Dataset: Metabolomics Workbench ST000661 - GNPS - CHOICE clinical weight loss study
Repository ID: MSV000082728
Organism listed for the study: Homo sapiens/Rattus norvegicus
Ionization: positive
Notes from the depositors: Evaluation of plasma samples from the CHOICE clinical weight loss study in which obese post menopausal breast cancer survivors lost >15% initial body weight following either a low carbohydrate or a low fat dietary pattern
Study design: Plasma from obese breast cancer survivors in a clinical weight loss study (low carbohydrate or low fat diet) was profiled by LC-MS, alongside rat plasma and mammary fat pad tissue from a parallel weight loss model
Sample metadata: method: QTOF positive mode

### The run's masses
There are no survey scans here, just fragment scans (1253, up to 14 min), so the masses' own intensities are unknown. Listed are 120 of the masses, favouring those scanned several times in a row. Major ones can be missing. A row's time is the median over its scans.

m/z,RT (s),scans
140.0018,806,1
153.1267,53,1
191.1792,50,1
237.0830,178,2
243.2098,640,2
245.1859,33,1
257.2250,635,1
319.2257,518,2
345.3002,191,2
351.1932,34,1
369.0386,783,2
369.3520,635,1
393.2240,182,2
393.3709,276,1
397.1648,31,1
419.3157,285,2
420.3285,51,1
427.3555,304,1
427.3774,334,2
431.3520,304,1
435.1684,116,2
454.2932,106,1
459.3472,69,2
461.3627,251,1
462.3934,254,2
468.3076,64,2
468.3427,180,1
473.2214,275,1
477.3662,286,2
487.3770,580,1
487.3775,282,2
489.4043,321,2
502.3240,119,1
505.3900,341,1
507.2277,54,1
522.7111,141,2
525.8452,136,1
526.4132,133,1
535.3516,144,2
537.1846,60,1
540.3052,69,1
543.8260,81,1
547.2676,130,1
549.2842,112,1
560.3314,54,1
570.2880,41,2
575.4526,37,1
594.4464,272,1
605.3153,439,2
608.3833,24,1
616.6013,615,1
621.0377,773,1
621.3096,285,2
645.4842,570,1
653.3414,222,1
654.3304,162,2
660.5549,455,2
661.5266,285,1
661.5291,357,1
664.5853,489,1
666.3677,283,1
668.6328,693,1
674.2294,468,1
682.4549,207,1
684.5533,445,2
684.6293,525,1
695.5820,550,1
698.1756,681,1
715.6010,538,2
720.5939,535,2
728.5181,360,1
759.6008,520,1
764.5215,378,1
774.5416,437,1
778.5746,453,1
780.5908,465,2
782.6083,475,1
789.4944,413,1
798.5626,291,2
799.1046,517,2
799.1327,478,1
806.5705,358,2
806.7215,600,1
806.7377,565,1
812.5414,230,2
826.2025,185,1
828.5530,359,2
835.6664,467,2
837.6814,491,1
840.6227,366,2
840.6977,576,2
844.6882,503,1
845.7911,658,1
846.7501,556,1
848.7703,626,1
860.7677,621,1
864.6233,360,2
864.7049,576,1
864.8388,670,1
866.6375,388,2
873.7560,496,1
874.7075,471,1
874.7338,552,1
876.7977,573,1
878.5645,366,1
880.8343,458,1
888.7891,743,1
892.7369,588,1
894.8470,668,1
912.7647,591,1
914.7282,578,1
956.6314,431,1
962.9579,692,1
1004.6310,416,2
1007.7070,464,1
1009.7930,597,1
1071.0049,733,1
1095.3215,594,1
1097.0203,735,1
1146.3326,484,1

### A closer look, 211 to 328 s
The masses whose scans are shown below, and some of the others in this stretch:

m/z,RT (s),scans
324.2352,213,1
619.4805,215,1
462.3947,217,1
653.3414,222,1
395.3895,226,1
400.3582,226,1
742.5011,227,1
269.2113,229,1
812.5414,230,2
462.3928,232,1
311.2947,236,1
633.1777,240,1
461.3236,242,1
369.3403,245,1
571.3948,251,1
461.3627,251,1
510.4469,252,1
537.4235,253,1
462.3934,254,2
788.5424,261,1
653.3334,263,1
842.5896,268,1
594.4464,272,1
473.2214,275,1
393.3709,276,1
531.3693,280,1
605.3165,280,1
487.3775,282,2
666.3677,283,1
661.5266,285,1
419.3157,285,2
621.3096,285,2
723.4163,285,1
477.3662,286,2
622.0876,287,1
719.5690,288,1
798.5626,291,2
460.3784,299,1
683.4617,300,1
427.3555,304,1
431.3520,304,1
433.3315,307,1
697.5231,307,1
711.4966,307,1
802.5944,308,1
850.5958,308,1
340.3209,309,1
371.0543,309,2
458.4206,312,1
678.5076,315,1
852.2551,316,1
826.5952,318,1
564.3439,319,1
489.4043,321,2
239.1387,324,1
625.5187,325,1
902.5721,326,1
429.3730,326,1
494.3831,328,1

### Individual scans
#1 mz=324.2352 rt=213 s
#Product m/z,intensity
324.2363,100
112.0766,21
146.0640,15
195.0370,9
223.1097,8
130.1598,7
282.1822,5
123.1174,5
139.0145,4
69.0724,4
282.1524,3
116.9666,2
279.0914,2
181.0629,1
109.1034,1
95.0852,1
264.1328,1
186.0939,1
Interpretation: Best ion formula, uncertain: C19H34NOS+.

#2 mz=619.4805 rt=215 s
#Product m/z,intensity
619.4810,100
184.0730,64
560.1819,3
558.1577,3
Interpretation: SM 28:1;O2, C33H67N2O6P, [M+H]+; sphingomyelin by its class-specific fragments.

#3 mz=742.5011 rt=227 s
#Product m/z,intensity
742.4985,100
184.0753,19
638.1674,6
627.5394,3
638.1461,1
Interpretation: Likely the lipid PC 32:4;O (C40H72NO9P, [M+H]+).

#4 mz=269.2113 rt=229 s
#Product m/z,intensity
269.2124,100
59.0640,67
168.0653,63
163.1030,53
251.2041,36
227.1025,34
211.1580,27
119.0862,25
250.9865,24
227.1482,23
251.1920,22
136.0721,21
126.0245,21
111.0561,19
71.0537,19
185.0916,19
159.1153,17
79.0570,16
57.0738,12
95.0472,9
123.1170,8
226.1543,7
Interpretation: By mass alone: 123.1170 C9H15+.

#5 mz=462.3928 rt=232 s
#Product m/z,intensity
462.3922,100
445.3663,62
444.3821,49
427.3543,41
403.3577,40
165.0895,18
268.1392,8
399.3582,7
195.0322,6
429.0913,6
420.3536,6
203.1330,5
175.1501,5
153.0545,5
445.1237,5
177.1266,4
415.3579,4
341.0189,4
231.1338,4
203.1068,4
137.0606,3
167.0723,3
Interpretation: Fragment formulas: 445.3663 C29H49O3+, 444.3821 C29H50NO2+, 403.3577 C27H47O2+. Ion formula C29H52NO3+; adduct and structure open.

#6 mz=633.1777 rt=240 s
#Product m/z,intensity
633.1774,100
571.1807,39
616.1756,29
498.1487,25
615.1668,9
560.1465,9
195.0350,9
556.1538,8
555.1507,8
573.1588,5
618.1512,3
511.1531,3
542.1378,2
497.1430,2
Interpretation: Losses from the precursor: H2O to 615.1668, C2H4O2 to 573.1588.

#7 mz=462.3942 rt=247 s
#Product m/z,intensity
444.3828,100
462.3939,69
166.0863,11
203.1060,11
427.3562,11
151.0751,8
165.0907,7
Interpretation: Assigned ions: 444.3828 C29H50NO2+, 166.0863 C9H12NO2+. Best ion formula, uncertain: C29H52NO3+.

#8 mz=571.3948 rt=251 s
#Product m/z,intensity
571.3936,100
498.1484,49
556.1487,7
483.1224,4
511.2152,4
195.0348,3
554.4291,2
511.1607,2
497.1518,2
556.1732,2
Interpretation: Best ion formula, uncertain: C33H56NaO6+. This ion alone may not settle the call.

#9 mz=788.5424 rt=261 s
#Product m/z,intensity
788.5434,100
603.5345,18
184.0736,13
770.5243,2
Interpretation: Fragments: 603.5345 C39H71O4+, 184.0736 C5H15NO4P+. Likely the lipid PS 36:2 (C42H78NO10P, [M+H]+).

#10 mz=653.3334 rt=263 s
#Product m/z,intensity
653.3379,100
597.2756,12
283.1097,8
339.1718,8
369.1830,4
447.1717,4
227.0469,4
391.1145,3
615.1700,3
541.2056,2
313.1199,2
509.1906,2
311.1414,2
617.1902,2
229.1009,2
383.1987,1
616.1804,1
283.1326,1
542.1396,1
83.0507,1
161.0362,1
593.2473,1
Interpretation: Fragment formulas: 597.2756 C29H42N4NaO6S+, 391.1145 C21H20NaO6+. Best ion formula, uncertain: C33H50N4NaO6S+.
Candidates for C33H50N4O6S [M+Na]+, with the chance of each: Remikiren, CC(C)(C)S(=O)(=O)CC(Cc1ccccc1)C(=O)NC(Cc1cnc[nH]1)C(=O)NC(CC1CCCCC1)C(O)C(O)C1CC1: 0.41 | other: 0.59

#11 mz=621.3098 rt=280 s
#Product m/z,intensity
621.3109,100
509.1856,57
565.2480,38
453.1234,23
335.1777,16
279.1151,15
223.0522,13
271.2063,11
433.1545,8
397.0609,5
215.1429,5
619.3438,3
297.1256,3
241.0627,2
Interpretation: Likely formula C33H50O7P2 ([M+H]+, ion C33H51O7P2+).

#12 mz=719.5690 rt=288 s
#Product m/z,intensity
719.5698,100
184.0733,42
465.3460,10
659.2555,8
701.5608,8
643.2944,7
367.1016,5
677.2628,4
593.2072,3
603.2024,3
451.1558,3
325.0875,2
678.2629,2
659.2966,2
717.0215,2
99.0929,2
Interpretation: Losses from the precursor: H2O to 701.5608. Peaks explained: 465.3460 C23H50N2O5P+, 184.0733 C5H15NO4P+. Likely formula C39H79N2O7P ([M+H]+, ion C39H80N2O7P+).

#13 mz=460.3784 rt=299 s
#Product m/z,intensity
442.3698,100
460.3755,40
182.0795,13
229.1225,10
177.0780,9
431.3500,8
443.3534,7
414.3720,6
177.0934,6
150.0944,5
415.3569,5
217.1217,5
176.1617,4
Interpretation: Fragment formulas: 442.3698 C29H48NO2+, 229.1225 C15H17O2+. Ion formula C29H50NO3+; adduct and structure open.

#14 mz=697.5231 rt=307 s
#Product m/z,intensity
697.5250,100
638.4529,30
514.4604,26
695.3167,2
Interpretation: [M+Na]+ of SM 32:1;O2, C37H75N2O6P.

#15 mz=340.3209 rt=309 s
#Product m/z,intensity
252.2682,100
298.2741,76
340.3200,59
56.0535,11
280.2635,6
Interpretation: Losses from the precursor: C3H6 to 298.2741. Formula candidates: C21H42NO2+ 0.71. Top candidate: [M+H]+ of C21H41NO2. If C21H42NO2+: assigned ions: 298.2741 C18H36NO2+, 280.2635 C18H34NO+, 252.2682 C17H34N+.

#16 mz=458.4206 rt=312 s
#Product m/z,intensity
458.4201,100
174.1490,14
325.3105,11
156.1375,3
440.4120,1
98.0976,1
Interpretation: Fragment formulas: 325.3105 C21H41O2+, 174.1490 C9H20NO2+. Likely formula C27H55NO4 ([M+H]+, ion C27H56NO4+).
Candidates for C27H55NO4 [M+H]+, with the chance of each: CCCCCCCCCCCCCCCCCC(=O)OC(C)CN(CC(C)O)CC(C)O (in silico): 0.10 | other: 0.90

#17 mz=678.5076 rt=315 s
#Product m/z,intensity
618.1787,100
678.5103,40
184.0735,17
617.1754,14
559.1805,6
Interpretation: Ion formula C36H73NO8P+; adduct and structure open. Some main peaks are unassigned, so the spectrum may be mixed.

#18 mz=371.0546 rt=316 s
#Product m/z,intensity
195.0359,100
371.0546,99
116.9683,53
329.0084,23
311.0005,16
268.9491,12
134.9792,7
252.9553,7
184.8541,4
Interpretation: Reads as metal adduct ion.

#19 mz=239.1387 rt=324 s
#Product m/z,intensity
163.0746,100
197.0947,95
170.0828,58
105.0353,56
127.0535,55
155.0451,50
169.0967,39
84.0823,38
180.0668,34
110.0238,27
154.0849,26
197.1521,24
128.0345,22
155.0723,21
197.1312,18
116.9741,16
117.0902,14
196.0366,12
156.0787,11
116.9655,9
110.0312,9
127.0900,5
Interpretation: By mass alone: 155.0451 C6H7N2O3+, 128.0345 C5H6NO3+, 110.0238 C5H4NO2+.

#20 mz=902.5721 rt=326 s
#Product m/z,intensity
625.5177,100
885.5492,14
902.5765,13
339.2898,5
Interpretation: Fragments: 885.5492 C47H82O13P+, 339.2898 C21H39O3+. Likely formula C47H81O13P ([M+NH4]+, ion C47H85NO13P+). Class: Glycerophospholipids.

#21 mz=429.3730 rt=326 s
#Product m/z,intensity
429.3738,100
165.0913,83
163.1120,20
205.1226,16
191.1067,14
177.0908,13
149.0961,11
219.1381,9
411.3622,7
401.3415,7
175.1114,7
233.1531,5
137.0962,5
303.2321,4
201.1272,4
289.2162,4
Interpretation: Ion formula C29H49O2+; adduct and structure open.

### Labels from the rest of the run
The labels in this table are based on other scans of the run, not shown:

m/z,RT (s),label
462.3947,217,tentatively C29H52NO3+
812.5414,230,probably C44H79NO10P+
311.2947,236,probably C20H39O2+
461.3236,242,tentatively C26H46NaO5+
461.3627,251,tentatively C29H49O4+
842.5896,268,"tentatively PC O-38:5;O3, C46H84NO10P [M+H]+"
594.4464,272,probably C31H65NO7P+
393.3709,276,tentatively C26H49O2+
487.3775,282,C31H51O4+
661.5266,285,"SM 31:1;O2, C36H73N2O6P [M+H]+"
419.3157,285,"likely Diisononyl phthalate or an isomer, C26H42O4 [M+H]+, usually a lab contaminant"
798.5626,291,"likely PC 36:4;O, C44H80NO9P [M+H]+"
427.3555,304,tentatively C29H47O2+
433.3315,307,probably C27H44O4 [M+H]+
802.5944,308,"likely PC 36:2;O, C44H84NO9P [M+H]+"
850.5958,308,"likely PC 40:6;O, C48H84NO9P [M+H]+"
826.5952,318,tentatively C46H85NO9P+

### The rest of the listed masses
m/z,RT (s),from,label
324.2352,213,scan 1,tentatively C19H34NOS+
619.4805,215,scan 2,"SM 28:1;O2, C33H67N2O6P [M+H]+"
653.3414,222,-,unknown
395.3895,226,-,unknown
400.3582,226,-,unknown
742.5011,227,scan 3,"likely PC 32:4;O, C40H72NO9P [M+H]+"
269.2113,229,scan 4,unknown
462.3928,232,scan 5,C29H52NO3+
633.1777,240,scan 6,unknown
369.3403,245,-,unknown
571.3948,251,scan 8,tentatively C33H56NaO6+
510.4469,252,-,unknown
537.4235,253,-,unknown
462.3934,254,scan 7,tentatively C29H52NO3+
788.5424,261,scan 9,"likely PS 36:2, C42H78NO10P [M+H]+"
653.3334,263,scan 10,tentatively C33H50N4NaO6S+
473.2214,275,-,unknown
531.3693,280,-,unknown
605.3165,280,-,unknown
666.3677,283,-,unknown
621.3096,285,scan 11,probably C33H50O7P2 [M+H]+
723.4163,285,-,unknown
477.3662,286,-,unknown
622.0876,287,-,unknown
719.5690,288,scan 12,probably C39H79N2O7P [M+H]+
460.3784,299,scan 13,C29H50NO3+
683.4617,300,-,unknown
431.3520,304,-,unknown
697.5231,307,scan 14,"SM 32:1;O2, C37H75N2O6P [M+Na]+"
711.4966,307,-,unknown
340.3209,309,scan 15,unknown
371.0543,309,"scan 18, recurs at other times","probably a metal adduct ion (perhaps background, or a peak's tail)"
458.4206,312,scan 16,probably C27H55NO4 [M+H]+
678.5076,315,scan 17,probably C36H73NO8P+ (the spectrum may be mixed)
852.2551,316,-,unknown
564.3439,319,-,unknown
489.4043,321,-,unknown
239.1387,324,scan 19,unknown
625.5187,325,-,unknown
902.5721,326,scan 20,probably C47H81O13P [M+NH4]+
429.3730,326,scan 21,C29H49O2+
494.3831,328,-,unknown